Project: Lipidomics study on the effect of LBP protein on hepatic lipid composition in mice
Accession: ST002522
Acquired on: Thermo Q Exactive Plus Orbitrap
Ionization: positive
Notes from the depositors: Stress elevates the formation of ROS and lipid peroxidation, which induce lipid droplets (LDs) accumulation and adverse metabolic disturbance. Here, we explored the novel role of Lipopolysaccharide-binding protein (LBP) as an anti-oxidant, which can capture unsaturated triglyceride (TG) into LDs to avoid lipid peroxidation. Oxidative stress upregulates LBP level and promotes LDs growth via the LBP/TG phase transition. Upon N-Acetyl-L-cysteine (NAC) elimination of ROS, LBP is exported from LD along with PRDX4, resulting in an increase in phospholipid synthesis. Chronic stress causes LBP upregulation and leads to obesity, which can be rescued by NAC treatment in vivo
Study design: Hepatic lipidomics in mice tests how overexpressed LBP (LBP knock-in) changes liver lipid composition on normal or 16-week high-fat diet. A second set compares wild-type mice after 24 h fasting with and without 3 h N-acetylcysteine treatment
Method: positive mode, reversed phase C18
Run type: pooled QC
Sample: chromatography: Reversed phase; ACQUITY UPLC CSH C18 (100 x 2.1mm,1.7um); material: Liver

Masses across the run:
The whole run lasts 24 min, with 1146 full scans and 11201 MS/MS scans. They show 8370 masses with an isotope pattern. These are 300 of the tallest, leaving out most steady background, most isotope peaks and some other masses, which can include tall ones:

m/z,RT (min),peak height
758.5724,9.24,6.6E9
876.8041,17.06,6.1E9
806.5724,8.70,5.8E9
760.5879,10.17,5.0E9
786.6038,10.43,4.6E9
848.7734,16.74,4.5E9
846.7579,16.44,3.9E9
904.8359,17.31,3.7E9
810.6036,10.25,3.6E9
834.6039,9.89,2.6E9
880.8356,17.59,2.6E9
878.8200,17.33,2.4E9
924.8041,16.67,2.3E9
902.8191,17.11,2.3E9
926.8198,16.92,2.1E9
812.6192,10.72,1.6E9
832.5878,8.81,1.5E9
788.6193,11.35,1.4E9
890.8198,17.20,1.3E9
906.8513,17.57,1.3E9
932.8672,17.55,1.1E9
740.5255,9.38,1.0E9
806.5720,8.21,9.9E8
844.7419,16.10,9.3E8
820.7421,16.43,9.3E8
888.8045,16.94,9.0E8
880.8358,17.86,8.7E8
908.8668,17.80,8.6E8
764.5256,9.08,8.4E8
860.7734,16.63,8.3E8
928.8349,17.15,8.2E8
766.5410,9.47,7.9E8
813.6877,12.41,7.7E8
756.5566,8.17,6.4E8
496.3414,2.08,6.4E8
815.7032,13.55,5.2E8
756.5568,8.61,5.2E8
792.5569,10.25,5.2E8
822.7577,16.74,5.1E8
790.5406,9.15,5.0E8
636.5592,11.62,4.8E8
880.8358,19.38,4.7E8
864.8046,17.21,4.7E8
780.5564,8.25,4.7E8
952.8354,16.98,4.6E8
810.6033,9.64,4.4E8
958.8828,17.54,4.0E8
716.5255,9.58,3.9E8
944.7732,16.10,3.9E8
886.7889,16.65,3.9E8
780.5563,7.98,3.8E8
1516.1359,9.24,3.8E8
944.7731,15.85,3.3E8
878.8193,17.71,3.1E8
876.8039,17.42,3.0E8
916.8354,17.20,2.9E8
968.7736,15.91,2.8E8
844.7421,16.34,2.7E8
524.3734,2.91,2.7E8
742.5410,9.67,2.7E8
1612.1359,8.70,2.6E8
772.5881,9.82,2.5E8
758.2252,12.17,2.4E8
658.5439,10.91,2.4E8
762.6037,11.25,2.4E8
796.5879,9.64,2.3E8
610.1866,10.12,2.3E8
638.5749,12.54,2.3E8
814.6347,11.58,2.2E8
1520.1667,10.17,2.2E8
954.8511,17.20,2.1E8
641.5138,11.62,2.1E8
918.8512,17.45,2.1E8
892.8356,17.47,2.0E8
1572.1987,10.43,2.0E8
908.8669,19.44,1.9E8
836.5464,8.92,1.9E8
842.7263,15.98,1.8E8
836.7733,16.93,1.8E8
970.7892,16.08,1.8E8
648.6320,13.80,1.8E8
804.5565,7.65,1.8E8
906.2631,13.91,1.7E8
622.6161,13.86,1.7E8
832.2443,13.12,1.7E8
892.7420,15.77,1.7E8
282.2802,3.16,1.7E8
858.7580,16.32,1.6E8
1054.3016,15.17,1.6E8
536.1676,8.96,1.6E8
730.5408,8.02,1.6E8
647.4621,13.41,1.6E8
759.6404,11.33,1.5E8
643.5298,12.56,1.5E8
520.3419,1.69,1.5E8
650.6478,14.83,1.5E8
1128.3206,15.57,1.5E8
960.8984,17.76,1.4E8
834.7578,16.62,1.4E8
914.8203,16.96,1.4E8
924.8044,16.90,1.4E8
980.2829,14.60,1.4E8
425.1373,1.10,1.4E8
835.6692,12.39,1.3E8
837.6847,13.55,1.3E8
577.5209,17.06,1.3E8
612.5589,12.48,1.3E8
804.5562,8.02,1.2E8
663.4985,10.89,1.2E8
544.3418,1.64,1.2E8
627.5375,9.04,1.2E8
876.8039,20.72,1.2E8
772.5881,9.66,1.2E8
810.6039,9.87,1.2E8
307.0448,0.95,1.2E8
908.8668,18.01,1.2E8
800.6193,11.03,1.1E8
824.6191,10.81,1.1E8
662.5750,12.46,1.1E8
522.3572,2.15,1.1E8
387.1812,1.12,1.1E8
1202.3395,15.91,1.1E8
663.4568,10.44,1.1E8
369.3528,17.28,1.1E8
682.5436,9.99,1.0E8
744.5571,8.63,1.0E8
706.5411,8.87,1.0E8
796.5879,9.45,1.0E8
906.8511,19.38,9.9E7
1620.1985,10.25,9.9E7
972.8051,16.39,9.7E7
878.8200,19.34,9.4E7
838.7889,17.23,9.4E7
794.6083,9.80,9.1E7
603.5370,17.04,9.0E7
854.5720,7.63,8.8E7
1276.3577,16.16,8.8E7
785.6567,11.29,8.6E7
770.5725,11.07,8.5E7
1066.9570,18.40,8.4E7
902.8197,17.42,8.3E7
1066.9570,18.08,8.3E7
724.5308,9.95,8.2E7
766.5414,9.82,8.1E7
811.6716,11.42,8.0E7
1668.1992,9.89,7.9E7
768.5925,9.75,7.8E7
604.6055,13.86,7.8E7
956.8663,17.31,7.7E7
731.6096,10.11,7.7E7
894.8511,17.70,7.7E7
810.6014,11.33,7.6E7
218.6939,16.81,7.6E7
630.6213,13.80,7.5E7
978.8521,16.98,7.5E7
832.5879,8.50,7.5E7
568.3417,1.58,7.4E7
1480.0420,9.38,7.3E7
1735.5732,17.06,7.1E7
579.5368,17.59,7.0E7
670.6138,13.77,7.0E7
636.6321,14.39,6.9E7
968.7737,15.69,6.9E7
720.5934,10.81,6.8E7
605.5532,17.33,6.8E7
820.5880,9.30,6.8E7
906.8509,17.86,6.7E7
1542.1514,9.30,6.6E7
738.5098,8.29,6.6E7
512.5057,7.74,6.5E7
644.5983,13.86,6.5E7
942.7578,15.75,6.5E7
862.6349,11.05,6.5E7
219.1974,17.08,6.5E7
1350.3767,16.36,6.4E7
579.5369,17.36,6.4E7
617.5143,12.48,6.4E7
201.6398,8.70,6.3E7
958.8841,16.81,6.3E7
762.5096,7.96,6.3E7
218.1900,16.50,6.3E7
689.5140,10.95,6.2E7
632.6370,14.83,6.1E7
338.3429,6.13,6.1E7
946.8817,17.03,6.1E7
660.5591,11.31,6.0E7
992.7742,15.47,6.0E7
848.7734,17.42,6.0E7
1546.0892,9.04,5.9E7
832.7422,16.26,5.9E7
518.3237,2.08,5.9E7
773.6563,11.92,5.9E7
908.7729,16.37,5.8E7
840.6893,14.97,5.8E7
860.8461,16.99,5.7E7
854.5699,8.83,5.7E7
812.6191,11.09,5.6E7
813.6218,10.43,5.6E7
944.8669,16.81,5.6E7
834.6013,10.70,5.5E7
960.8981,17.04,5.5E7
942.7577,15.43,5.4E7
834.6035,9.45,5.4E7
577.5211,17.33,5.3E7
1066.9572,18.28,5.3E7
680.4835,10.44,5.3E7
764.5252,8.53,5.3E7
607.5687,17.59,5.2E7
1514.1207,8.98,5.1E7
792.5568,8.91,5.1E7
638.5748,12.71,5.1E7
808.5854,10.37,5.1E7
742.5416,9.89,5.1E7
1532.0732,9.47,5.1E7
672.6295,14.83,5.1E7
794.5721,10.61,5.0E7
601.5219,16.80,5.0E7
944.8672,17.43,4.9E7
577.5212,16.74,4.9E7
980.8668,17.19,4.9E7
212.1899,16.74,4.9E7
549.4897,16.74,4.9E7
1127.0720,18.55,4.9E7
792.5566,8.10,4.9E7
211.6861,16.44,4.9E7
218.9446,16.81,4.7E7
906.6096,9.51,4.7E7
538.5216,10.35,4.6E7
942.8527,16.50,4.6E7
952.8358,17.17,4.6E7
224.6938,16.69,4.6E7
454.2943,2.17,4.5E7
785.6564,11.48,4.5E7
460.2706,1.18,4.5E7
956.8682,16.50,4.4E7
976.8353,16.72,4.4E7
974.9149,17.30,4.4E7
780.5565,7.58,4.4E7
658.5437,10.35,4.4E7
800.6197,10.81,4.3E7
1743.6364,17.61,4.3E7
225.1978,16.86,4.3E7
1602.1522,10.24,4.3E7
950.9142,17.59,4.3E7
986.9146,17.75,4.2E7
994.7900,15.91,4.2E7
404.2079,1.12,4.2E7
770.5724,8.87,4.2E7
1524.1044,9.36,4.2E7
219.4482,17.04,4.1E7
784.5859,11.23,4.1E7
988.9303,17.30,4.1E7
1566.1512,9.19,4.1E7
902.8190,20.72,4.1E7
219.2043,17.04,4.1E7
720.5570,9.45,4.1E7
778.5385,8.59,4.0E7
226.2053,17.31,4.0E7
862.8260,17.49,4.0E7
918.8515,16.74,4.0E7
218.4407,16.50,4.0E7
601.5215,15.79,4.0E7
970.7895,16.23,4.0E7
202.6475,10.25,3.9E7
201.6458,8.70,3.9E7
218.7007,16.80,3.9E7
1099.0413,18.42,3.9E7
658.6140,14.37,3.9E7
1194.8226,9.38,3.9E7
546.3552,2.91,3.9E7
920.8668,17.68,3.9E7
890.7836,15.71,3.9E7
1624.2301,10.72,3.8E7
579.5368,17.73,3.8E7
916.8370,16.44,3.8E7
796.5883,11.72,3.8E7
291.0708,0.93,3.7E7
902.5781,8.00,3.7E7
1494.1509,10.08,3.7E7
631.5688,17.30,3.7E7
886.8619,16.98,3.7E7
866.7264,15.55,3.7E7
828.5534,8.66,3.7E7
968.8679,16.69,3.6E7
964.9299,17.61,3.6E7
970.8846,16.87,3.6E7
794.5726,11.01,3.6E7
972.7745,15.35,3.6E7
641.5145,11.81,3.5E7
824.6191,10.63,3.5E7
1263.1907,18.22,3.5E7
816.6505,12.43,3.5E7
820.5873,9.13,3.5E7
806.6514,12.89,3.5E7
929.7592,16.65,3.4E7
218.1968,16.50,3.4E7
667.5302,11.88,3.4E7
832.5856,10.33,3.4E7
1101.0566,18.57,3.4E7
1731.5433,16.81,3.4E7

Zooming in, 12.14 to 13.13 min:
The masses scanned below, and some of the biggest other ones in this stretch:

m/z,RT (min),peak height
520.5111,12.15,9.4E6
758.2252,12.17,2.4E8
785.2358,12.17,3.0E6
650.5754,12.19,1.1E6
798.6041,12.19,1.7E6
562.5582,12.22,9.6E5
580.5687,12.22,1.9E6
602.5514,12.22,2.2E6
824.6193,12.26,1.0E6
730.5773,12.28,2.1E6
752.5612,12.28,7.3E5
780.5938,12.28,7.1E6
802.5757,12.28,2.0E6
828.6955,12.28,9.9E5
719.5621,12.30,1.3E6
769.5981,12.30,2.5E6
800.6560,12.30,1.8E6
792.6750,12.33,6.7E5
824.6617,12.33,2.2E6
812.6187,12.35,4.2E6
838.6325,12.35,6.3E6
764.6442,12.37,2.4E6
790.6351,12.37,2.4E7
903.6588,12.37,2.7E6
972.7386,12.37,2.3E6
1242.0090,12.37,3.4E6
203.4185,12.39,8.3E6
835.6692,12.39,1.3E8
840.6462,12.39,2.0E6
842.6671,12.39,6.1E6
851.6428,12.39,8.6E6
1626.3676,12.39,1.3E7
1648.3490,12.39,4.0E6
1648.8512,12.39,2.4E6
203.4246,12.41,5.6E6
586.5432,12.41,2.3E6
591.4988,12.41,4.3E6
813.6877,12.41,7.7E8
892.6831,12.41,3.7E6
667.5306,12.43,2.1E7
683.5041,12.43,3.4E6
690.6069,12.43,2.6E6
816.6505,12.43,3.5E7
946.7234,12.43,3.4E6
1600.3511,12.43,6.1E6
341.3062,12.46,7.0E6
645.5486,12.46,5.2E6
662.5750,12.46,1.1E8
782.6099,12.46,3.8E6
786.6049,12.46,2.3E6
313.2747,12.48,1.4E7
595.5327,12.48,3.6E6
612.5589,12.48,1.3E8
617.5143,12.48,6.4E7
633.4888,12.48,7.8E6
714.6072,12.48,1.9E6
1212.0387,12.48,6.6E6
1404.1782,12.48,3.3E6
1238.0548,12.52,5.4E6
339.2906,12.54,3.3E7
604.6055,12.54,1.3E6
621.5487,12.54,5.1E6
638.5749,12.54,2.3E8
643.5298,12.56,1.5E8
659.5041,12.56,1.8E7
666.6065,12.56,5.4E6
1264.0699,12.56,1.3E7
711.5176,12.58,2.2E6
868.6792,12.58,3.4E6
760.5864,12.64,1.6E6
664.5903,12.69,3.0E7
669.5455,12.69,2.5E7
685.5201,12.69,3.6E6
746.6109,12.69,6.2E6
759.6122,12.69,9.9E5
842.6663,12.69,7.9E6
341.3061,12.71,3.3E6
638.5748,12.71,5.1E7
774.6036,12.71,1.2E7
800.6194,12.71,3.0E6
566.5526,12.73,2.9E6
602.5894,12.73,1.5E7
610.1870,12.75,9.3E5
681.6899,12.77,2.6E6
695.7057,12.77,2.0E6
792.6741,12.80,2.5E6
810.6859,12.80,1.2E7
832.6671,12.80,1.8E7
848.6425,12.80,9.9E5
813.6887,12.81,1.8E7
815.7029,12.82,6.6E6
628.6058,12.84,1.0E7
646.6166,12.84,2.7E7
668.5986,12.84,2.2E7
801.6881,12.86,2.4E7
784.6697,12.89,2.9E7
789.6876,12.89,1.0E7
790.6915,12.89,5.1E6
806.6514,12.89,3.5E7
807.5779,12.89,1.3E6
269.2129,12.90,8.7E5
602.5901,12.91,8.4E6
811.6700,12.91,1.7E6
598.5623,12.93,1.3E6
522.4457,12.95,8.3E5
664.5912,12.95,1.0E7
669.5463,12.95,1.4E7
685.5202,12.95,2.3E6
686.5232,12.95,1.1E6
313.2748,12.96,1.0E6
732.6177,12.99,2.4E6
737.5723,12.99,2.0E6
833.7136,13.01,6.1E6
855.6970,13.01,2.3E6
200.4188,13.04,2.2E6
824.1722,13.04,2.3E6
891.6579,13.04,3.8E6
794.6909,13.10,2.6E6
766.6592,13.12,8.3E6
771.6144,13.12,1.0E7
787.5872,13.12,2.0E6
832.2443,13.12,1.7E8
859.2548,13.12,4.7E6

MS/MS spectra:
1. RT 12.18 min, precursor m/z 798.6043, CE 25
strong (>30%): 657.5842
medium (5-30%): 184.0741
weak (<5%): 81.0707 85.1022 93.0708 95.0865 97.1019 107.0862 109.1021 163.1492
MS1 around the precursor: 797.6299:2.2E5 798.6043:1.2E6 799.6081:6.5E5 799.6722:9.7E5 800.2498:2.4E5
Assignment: Fragment formulas: 657.5842 C43H77O4+, 184.0741 C5H15NO4P+. Ion formula C45H85NO8P+; adduct and structure open. Class: Glycerophospholipids.

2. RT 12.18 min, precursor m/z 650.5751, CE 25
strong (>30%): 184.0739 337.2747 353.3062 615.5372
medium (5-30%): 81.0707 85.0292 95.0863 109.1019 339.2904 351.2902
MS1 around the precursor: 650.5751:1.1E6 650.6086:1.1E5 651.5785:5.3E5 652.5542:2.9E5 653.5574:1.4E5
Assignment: Assigned product ions: 615.5372 C40H71O4+, 95.0863 C7H11+, 85.0292 C4H5O2+, 81.0707 C6H9+. Lipid: DG 18:2_19:1 (C40H72O5, [M+NH4]+).

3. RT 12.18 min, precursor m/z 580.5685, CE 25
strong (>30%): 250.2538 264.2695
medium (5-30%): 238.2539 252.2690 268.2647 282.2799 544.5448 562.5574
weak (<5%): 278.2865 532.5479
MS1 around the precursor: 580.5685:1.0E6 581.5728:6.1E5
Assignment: Fragments are those of a ceramide. Mass fits Cer 37:1;O2, C37H73NO3, as [M+H]+.

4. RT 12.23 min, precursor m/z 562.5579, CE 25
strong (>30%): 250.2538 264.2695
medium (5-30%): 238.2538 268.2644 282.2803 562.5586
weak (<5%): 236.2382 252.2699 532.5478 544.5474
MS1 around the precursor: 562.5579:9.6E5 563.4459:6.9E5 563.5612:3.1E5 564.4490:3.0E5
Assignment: Elutes with scan 3, and together they fit one molecule, C37H73NO3, as [M+H]+ there and [M+H-H2O]+ here. So this ion is probably C37H72NO2+.

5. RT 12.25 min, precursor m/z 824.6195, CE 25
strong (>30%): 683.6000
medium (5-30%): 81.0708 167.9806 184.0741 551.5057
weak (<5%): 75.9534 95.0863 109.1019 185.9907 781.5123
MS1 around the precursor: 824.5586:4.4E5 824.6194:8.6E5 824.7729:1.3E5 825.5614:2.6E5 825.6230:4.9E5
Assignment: Peaks explained: 683.6000 C45H79O4+, 551.5057 C35H67O4+, 184.0741 C5H15NO4P+, 81.0708 C6H9+. Ion formula C47H87NO8P+; adduct and structure open. Class: Glycerophospholipids.

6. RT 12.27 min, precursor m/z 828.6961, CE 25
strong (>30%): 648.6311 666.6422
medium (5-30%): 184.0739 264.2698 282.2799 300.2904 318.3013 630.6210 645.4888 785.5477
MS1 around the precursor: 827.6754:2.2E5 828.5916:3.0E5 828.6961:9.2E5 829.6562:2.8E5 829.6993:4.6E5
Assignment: Fragment formulas: 666.6422 C42H84NO4+, 264.2698 C18H34N+. Ion formula C48H94NO9+; adduct and structure open.

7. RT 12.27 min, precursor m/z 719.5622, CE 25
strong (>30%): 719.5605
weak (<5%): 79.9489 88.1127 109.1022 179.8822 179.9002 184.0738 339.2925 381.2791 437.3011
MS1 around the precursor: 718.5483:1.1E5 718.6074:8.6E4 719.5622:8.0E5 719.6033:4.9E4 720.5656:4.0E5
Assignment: By mass alone: 109.1022 C8H13+, 88.1127 C5H14N+.

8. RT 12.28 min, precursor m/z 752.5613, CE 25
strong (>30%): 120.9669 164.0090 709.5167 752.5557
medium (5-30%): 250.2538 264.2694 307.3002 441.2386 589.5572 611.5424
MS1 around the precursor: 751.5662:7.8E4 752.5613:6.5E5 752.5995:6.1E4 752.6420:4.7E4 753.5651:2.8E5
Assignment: Mass differences fit C2H8NO4P to 611.5424.

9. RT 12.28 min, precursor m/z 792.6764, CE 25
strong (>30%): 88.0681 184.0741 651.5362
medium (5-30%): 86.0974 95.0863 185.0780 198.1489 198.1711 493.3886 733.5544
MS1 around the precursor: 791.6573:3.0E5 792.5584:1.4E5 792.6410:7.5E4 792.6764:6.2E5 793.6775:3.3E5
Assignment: By mass alone: 95.0863 C7H11+, 86.0974 C5H12N+.

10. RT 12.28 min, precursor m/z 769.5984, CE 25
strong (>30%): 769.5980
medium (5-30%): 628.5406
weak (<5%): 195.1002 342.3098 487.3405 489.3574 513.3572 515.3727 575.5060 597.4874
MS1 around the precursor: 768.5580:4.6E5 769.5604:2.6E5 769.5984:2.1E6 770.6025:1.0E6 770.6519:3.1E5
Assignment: Tentative composition C46H82NaO7+. This scan alone may not settle the call.

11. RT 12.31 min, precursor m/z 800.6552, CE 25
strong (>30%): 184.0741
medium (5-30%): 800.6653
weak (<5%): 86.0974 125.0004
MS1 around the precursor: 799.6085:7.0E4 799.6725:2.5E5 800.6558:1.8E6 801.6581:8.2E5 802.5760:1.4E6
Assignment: Likely the lipid PC O-38:2 (C46H90NO7P, [M+H]+).

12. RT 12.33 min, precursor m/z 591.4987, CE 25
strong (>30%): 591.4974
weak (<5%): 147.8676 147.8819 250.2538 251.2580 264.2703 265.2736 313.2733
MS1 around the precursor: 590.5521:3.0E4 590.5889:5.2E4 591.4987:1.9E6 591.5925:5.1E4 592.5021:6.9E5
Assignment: Ion formula C35H68NaO5+; adduct and structure open. This ion alone may not settle the call.

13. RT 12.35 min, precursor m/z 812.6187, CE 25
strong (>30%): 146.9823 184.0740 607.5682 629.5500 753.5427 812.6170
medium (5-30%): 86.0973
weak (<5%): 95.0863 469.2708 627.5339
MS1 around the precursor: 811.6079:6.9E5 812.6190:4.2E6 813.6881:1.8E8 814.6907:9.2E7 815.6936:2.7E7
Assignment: Tentatively the lipid PC 36:0 (C44H88NO8P, [M+Na]+).

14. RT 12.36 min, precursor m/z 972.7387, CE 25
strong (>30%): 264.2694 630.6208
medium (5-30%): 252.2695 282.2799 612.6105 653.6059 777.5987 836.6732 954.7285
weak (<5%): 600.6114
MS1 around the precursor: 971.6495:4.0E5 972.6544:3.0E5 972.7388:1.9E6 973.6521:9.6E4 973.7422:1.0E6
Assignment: Assigned ions: 954.7285 C54H100NO12+, 630.6208 C42H80NO2+. Ion formula C54H102NO13+; adduct and structure open.

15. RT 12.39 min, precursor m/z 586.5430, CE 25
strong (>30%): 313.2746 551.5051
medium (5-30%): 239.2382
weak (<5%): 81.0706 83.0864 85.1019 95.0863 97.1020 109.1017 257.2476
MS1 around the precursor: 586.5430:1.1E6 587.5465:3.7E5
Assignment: The fragments point to diacylglycerol: DG 16:0_16:0, C35H68O5, [M+NH4]+. The spectrum gives chain length, not branching or attachment site.

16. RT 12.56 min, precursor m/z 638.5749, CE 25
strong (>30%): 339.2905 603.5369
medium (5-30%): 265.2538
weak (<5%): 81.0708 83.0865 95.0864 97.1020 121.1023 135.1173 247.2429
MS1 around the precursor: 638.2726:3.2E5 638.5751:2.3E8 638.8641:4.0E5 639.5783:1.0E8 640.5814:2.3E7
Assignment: DG 18:1_18:1, C39H72O5, [M+NH4]+; diacylglycerol by its class-specific fragments. Double-bond positions are not determined.

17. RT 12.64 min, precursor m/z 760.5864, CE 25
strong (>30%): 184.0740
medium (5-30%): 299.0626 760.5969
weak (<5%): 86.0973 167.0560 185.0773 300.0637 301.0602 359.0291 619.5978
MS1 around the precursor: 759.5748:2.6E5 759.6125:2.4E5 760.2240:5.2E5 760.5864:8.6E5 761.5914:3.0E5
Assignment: phosphatidylcholine; PC 34:1; C42H82NO8P; [M+H]+. Only the total of carbons and double bonds is known.

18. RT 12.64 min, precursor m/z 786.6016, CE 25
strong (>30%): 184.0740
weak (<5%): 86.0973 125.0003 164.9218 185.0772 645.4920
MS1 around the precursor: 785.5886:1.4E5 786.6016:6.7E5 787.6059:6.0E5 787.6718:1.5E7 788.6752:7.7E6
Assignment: Lipid: PC 36:2 (C44H84NO8P, [M+H]+).

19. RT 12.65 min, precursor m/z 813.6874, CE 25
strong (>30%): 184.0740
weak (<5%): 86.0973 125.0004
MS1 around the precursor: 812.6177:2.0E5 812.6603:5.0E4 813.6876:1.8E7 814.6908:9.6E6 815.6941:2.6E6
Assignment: Fragments: 184.0740 C5H15NO4P+, 86.0973 C5H12N+. Lipid SM 42:2;O2 (C47H93N2O6P, [M+H]+); chains and positions are not fixed.

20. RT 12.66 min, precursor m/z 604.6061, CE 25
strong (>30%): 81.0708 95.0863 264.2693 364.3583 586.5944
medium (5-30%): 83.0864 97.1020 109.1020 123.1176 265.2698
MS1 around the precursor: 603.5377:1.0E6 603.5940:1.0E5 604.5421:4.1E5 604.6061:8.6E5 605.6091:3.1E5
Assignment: Fragment formulas: 586.5944 C40H76NO+, 95.0863 C7H11+, 81.0708 C6H9+. Fragments are those of a ceramide. Mass fits Cer 18:1;O2/22:0, C40H79NO3, as [M+H-H2O]+. Double-bond positions are not determined.

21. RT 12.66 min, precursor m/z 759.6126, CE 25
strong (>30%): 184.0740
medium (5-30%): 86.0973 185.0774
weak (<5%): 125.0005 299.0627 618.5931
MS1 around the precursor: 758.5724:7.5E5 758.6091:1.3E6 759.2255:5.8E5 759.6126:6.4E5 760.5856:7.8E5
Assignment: Likely the lipid PE O-38:2 (C43H84NO7P, [M+H]+). What was isolated is the M+1 isotope of that ion. The spectrum may be mixed.

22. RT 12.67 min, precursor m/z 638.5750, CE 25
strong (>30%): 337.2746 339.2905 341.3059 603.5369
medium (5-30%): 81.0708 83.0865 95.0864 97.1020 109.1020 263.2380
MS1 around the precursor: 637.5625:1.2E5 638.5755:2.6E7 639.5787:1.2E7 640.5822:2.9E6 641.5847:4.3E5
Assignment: Level 3: DG 36:2 | C39H72O5 | [M+NH4]+.

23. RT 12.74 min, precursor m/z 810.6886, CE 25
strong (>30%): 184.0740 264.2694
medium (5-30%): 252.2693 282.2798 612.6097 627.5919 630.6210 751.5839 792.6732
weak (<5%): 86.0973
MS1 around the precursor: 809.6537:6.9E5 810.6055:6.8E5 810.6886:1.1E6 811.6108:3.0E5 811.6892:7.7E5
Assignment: Level 3: HexCer 18:1;O2/24:1 | C48H91NO8 | [M+H]+. Double-bond positions are not determined.

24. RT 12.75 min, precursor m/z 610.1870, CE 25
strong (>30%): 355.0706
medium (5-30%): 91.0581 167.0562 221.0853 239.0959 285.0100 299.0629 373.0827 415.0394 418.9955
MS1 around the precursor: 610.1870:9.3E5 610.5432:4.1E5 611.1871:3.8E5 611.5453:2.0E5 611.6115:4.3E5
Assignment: Reads as siloxane background ion.

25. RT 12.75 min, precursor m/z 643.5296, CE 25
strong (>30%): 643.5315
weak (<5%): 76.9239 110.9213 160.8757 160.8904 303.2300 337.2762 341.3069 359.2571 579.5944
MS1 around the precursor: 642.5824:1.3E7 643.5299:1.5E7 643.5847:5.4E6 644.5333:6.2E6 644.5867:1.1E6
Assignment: Comes out with scan 16, and the two masses fit one molecule, C39H72O5, as [M+NH4]+ there and [M+Na]+ here. The ion is then C39H72NaO5+.

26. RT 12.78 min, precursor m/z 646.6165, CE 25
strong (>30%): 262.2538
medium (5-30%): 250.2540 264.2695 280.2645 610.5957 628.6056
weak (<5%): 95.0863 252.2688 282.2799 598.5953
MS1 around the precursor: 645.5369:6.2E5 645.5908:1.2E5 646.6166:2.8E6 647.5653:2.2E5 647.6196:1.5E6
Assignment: Assigned product ions: 628.6056 C42H78NO2+, 610.5957 C42H76NO+, 280.2645 C18H34NO+, 250.2540 C17H32N+. Ion formula C42H80NO3+; adduct and structure open.

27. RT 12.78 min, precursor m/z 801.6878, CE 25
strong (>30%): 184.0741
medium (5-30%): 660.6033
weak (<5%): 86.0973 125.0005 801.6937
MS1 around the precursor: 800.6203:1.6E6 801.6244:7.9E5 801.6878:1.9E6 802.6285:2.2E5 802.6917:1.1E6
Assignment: Likely the lipid SM 41:1;O2 (C46H93N2O6P, [M+H]+).

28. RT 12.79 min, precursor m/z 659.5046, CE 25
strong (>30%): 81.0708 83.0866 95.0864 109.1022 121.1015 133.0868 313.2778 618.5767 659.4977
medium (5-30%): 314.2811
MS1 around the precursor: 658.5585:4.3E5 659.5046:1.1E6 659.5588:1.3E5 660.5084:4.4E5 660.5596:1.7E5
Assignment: This mass peaks at the same time as that of scan 16, and together they fit one molecule, C39H72O5, as [M+NH4]+ there and [M+K]+ here. Going by this scan only: Tentative composition C37H72O7P+. This scan alone may not settle the call.

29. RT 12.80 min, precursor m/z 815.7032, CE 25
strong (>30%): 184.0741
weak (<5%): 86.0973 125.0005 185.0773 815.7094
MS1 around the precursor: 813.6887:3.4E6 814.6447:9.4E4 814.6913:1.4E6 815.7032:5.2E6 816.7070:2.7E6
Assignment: Lipid SM 42:1;O2 (C47H95N2O6P, [M+H]+); chains and positions are not fixed.

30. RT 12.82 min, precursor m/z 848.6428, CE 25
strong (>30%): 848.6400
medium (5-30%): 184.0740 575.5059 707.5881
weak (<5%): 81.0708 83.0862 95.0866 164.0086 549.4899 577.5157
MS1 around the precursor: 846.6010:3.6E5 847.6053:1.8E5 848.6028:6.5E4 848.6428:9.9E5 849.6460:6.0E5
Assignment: Elutes with scan 23, and together they fit one molecule, C48H91NO8, as [M+H]+ there and [M+K]+ here. From this scan alone: By mass alone: 95.0866 C7H11+, 83.0862 C6H11+, 81.0708 C6H9+.

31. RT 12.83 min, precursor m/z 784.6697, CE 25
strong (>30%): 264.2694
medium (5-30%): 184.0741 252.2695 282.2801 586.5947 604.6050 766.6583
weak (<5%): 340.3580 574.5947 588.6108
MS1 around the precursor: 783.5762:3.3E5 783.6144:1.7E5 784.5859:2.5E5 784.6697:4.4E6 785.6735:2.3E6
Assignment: Level 3: HexCer 18:1;O2/22:0 | C46H89NO8 | [M+H]+. Double-bond positions are not determined.

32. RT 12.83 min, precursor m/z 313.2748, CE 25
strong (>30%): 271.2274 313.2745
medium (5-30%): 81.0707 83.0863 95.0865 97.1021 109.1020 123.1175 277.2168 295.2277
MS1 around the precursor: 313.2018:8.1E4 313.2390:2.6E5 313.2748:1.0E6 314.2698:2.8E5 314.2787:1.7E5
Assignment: Ion formula C19H37O3+; adduct and structure open. May be an in-source fragment.

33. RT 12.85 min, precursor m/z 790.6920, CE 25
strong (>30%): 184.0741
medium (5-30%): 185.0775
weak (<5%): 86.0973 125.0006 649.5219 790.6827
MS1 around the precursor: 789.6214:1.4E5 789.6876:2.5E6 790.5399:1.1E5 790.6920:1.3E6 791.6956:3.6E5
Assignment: Lipid SM 40:0;O2 (C45H93N2O6P, [M+H]+); chains and positions are not fixed. What was isolated is the M+1 isotope of that ion.

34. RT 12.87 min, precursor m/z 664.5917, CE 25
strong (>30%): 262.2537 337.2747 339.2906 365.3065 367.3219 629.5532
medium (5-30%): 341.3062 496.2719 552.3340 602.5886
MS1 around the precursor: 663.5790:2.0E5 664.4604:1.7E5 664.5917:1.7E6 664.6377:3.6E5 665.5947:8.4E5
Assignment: Assigned ions: 629.5532 C41H73O4+, 365.3065 C23H41O3+, 339.2906 C21H39O3+. Level 3: DG 38:3 | C41H74O5 | [M+NH4]+.

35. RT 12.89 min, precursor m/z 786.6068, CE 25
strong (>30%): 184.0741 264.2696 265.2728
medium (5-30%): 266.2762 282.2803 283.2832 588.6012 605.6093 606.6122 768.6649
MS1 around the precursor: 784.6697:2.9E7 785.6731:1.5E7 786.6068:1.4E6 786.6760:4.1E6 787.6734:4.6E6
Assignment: Ion formula C44H85NO8P+; adduct and structure open. The spectrum may be mixed.

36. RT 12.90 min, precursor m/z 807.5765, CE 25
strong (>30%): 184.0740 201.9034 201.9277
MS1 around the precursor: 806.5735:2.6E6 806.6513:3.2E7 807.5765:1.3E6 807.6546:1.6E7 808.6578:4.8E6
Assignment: Ion formula C46H81NO8P+; adduct and structure open. What was isolated is the M+1 isotope of that ion. The spectrum may be mixed.

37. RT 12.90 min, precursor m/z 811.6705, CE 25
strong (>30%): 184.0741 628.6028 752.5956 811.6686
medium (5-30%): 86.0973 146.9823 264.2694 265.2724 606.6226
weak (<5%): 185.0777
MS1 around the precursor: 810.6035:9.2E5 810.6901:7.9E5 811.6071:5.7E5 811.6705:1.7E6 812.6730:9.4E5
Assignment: Assigned product ions: 752.5956 C42H84NNaO6P+, 628.6028 C40H79NNaO2+. Likely the lipid SM 40:0;O2 (C45H93N2O6P, [M+Na]+).

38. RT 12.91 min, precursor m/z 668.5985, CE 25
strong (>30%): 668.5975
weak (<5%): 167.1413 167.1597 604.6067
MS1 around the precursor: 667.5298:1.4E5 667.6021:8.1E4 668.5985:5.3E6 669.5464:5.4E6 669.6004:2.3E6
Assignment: Appears at about the same time as scan 26, and together they fit one molecule, C42H79NO3, as [M+H]+ there and [M+Na]+ here. Lipid Cer 42:3;O2 (C42H79NO3, [M+Na]+); chains and positions are not fixed. This ion alone may not settle the call.

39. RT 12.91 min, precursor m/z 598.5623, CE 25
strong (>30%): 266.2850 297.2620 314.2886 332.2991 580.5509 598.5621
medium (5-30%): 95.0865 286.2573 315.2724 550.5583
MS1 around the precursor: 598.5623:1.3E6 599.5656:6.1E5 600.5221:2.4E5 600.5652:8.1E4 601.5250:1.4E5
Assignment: By mass alone: 95.0865 C7H11+.

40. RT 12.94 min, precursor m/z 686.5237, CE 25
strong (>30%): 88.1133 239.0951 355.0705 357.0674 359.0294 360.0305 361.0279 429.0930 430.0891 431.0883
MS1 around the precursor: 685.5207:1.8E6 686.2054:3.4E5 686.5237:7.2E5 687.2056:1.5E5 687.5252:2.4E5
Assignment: By mass alone: 88.1133 C5H14N+.

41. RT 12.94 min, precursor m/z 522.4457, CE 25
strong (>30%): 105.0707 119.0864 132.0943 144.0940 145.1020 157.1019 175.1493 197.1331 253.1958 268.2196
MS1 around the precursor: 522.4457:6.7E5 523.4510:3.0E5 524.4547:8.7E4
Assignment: By mass alone: 157.1019 C12H13+, 145.1020 C11H13+, 119.0864 C9H11+, 105.0707 C8H9+.

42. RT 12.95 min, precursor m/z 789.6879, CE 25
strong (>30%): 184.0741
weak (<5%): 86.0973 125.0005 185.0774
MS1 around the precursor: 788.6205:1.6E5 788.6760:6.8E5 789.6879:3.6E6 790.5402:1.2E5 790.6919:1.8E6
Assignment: Elutes with scan 37, and the two masses fit one molecule, C45H93N2O6P, as [M+Na]+ there and [M+H]+ here. So this ion is probably C45H94N2O6P+.

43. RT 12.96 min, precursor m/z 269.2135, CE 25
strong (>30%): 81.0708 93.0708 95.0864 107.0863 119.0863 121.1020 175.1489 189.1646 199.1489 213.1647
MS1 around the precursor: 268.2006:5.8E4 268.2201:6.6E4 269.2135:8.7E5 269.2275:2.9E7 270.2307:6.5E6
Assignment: Tentative composition C16H29O3+. The spectrum may be mixed.

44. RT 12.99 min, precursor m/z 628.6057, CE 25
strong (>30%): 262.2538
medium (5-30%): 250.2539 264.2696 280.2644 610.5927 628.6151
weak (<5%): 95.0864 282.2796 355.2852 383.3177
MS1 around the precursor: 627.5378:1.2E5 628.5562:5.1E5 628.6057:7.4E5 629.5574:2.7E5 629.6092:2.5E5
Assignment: This mass peaks at the same time as that of scan 26, and the two masses fit one molecule, C42H79NO3, as [M+H]+ there and [M+H-H2O]+ here. That would make the ion C42H78NO2+.

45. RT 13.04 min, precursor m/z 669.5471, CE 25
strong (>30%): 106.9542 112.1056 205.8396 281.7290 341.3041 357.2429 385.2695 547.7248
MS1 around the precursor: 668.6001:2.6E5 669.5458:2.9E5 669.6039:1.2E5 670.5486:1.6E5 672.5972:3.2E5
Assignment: Comes out with scan 34, and the two masses fit one molecule, C41H74O5, as [M+NH4]+ there and [M+Na]+ here. From this scan alone: Tentative composition C43H73O5+.

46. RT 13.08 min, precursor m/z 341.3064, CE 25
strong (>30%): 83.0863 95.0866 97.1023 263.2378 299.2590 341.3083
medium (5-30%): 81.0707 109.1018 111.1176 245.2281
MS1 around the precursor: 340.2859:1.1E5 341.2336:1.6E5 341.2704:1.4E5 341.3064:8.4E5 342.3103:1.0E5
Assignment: Ion C21H41O3+, likely [M+H]+ of C21H40O3; structure open.

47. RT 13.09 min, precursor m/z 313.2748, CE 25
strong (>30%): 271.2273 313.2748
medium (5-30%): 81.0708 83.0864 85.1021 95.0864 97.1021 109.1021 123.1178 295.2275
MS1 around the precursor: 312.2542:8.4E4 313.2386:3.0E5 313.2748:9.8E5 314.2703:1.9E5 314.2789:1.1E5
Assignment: Assigned product ions: 95.0864 C7H11+, 81.0708 C6H9+. Ion formula C19H37O3+; adduct and structure open. May be an in-source fragment.

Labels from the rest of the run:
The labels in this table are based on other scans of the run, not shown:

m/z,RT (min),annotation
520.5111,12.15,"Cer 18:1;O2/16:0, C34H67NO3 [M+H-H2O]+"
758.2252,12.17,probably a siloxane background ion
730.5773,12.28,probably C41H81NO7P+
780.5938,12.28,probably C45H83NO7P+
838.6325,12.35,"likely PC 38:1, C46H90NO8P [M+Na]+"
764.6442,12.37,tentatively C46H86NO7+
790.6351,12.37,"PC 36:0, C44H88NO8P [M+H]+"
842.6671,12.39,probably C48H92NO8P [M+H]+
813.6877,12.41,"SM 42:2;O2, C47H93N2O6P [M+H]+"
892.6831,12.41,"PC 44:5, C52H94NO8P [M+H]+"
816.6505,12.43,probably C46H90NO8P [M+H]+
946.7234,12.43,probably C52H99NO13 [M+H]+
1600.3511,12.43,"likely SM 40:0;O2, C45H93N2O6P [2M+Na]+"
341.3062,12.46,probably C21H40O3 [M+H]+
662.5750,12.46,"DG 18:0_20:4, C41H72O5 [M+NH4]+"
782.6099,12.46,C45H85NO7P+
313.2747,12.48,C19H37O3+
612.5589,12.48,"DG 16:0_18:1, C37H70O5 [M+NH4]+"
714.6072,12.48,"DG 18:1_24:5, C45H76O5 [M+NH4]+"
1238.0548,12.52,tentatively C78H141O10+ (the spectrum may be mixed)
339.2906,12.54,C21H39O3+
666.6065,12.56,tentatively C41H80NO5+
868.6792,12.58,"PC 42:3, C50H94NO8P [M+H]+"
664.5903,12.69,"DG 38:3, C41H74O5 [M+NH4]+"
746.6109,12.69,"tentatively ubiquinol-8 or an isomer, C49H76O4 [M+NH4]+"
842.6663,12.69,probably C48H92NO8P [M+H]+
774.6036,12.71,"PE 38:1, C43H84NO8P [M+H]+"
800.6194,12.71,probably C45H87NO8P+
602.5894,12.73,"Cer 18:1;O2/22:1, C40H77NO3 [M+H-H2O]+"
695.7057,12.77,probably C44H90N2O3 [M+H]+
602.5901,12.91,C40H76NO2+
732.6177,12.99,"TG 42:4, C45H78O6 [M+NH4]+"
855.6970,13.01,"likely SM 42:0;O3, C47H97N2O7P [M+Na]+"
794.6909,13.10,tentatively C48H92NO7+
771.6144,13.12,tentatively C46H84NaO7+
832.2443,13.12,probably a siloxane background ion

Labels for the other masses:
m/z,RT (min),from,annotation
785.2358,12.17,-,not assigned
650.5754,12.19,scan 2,"DG 18:2_19:1, C40H72O5 [M+NH4]+"
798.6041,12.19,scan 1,C45H85NO8P+
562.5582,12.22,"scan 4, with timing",probably [M+H-H2O]+ of the molecule that gives 580.5687 (Cer 37:1;O2)
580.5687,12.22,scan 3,"Cer 37:1;O2, C37H73NO3 [M+H]+"
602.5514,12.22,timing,probably [M+Na]+ of the molecule that gives 580.5687 (Cer 37:1;O2)
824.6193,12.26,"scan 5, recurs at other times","C47H87NO8P+ (perhaps background, or a peak's tail)"
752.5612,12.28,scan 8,not assigned
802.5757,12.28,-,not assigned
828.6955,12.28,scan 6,probably C48H94NO9+
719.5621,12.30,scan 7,not assigned
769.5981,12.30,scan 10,tentatively C46H82NaO7+
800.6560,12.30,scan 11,"likely PC O-38:2, C46H90NO7P [M+H]+"
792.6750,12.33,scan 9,not assigned
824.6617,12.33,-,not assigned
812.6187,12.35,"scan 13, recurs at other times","tentatively PC 36:0, C44H88NO8P [M+Na]+ (perhaps background, or a peak's tail)"
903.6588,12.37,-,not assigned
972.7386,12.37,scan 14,probably C54H102NO13+
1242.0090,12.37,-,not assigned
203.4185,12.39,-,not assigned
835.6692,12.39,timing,probably [M+Na]+ of the molecule that gives 813.6877 (SM 42:2;O2)
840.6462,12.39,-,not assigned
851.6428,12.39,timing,probably [M+K]+ of the molecule that gives 813.6877 (SM 42:2;O2)
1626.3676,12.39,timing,probably [2M+H]+ of the molecule that gives 813.6877 (SM 42:2;O2)
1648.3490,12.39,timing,probably [2M+Na]+ of the molecule that gives 813.6877 (SM 42:2;O2)
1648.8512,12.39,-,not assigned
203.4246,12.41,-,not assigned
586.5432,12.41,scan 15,"DG 16:0_16:0, C35H68O5 [M+NH4]+"
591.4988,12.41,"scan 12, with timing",probably [M+Na]+ of the molecule that gives 586.5432 (DG 16:0_16:0)
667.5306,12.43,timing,probably [M+Na]+ of the molecule that gives 662.5750 (DG 18:0_20:4)
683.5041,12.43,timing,probably [M+K]+ of the molecule that gives 662.5750 (DG 18:0_20:4)
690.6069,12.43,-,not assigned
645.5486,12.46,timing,probably [M+H]+ of the molecule that gives 662.5750 (DG 18:0_20:4)
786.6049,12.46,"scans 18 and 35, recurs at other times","PC 36:2, C44H84NO8P [M+H]+ (perhaps background, or a peak's tail)"
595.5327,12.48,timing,probably [M+H]+ of the molecule that gives 612.5589 (DG 16:0_18:1)
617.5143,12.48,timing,probably [M+Na]+ of the molecule that gives 612.5589 (DG 16:0_18:1)
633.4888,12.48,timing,probably [M+K]+ of the molecule that gives 612.5589 (DG 16:0_18:1)
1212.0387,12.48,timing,probably [2M+Na]+ of the molecule that gives 612.5589 (DG 16:0_18:1)
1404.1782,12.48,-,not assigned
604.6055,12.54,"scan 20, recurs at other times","Cer 18:1;O2/22:0, C40H79NO3 [M+H-H2O]+ (perhaps background, or a peak's tail)"
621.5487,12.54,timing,probably [M+H]+ of the molecule that gives 638.5749 (DG 18:1_18:1)
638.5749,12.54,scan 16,"DG 18:1_18:1, C39H72O5 [M+NH4]+"
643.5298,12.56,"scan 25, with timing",probably [M+Na]+ of the molecule that gives 638.5749 (DG 18:1_18:1)
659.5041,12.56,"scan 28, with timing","tentatively C37H72O7P+, though it may just be [M+K]+ of the molecule that gives 638.5749 (DG 18:1_18:1)"
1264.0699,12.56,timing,probably [2M+Na]+ of the molecule that gives 638.5749 (DG 18:1_18:1)
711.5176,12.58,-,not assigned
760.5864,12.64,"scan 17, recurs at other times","PC 34:1, C42H82NO8P [M+H]+ (perhaps background, or a peak's tail)"
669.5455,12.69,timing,probably [M+Na]+ of the molecule that gives 664.5903 (DG 38:3)
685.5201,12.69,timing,probably [M+K]+ of the molecule that gives 664.5903 (DG 38:3)
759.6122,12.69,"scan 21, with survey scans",probably an isotope peak of 758.6085
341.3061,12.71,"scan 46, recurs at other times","probably C21H40O3 [M+H]+ (perhaps background, or a peak's tail)"
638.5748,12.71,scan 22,"DG 36:2, C39H72O5 [M+NH4]+"
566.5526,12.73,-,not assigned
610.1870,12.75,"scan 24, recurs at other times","probably a siloxane background ion (perhaps background, or a peak's tail)"
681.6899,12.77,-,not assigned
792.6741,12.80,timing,probably [M+H-H2O]+ of the molecule that gives 810.6859 (HexCer 18:1;O2/24:1)
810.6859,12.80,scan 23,"HexCer 18:1;O2/24:1, C48H91NO8 [M+H]+"
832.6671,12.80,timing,probably [M+Na]+ of the molecule that gives 810.6859 (HexCer 18:1;O2/24:1)
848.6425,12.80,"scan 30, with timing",probably [M+K]+ of the molecule that gives 810.6859 (HexCer 18:1;O2/24:1)
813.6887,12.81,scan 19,"SM 42:2;O2, C47H93N2O6P [M+H]+"
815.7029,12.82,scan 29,"SM 42:1;O2, C47H95N2O6P [M+H]+"
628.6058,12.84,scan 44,probably C42H78NO2+
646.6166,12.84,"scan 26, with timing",probably [M+H]+ of the molecule that gives 668.5986 (likely Cer 42:3;O2)
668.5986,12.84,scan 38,"likely Cer 42:3;O2, C42H79NO3 [M+Na]+"
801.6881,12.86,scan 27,"likely SM 41:1;O2, C46H93N2O6P [M+H]+"
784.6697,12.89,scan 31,"HexCer 18:1;O2/22:0, C46H89NO8 [M+H]+"
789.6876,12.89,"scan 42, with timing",probably [M+H]+ of the molecule that gives 811.6700 (likely SM 40:0;O2)
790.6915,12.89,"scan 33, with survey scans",probably an isotope peak of 789.6876
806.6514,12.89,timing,probably [M+Na]+ of the molecule that gives 784.6697 (HexCer 18:1;O2/22:0)
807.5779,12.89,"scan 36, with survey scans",probably an isotope peak of 806.5748
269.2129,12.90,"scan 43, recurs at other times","tentatively C16H29O3+ (the spectrum may be mixed) (perhaps background, or a peak's tail)"
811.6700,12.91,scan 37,"likely SM 40:0;O2, C45H93N2O6P [M+Na]+"
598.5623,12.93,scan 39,not assigned
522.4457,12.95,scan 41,not assigned
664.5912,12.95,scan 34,"DG 38:3, C41H74O5 [M+NH4]+"
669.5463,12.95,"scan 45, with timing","tentatively C43H73O5+, though it may just be [M+Na]+ of the molecule that gives 664.5912 (DG 38:3)"
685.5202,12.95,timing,probably [M+K]+ of the molecule that gives 664.5912 (DG 38:3)
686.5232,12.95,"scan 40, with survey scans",probably an isotope peak of 685.5202
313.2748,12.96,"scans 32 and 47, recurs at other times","C19H37O3+ (perhaps background, or a peak's tail)"
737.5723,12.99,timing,probably [M+Na]+ of the molecule that gives 732.6177 (TG 42:4)
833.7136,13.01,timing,probably [M+H]+ of the molecule that gives 855.6970 (likely SM 42:0;O3)
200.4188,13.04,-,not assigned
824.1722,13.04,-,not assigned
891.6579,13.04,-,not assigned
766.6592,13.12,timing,probably [M+NH4]+ of the molecule that gives 771.6144 (tentatively C46H84O7)
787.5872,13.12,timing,probably [M+K]+ of the molecule that gives 771.6144 (tentatively C46H84O7)
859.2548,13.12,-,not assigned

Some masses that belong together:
- At 12.22 min, 3 masses probably come from one molecule, Cer 37:1;O2 (C37H73NO3): 580.5687 [M+H]+, 602.5514 [M+Na]+ and 562.5582 [M+H-H2O]+.
- At 12.41 min, 2 masses probably come from one molecule, DG 16:0_16:0 (C35H68O5): 586.5432 [M+NH4]+ and 591.4988 [M+Na]+.
- At 12.41 min, 5 masses probably come from one molecule, SM 42:2;O2 (C47H93N2O6P): 813.6877 [M+H]+, 835.6692 [M+Na]+, 851.6428 [M+K]+, 1626.3676 [2M+H]+ and 1648.3490 [2M+Na]+.
- At 12.46 min, 4 masses probably come from one molecule, DG 18:0_20:4 (C41H72O5): 662.5750 [M+NH4]+, 645.5486 [M+H]+, 667.5306 [M+Na]+ and 683.5041 [M+K]+.
- At 12.48 min, 5 masses probably come from one molecule, DG 16:0_18:1 (C37H70O5): 612.5589 [M+NH4]+, 595.5327 [M+H]+, 617.5143 [M+Na]+, 633.4888 [M+K]+ and 1212.0387 [2M+Na]+.
- At 12.54 min, 4 masses probably come from one molecule, DG 18:1_18:1 (C39H72O5): 638.5749 [M+NH4]+, 621.5487 [M+H]+, 643.5298 [M+Na]+ and 1264.0699 [2M+Na]+.
- At 12.69 min, 3 masses probably come from one molecule, DG 38:3 (C41H74O5): 664.5903 [M+NH4]+, 669.5455 [M+Na]+ and 685.5201 [M+K]+.
- At 12.80 min, 4 masses probably come from one molecule, HexCer 18:1;O2/24:1 (C48H91NO8): 810.6859 [M+H]+, 832.6671 [M+Na]+, 848.6425 [M+K]+ and 792.6741 [M+H-H2O]+.
- At 12.84 min, 2 masses probably come from one molecule, likely Cer 42:3;O2 (C42H79NO3): 668.5986 [M+Na]+ and 646.6166 [M+H]+.
- At 12.89 min, 2 masses probably come from one molecule, HexCer 18:1;O2/22:0 (C46H89NO8): 784.6697 [M+H]+ and 806.6514 [M+Na]+.
- At 12.91 min, 2 masses probably come from one molecule, likely SM 40:0;O2 (C45H93N2O6P): 811.6700 [M+Na]+ and 789.6876 [M+H]+.
- At 12.95 min, 2 masses probably come from one molecule, DG 38:3 (C41H74O5): 664.5912 [M+NH4]+ and 685.5202 [M+K]+.
- At 12.99 min, 2 masses probably come from one molecule, TG 42:4 (C45H78O6): 732.6177 [M+NH4]+ and 737.5723 [M+Na]+.
- At 13.01 min, 2 masses probably come from one molecule, likely SM 42:0;O3 (C47H97N2O7P): 855.6970 [M+Na]+ and 833.7136 [M+H]+.
- At 13.12 min, 3 masses probably come from one molecule, C46H84O7: 771.6144 [M+Na]+, 766.6592 [M+NH4]+ and 787.5872 [M+K]+.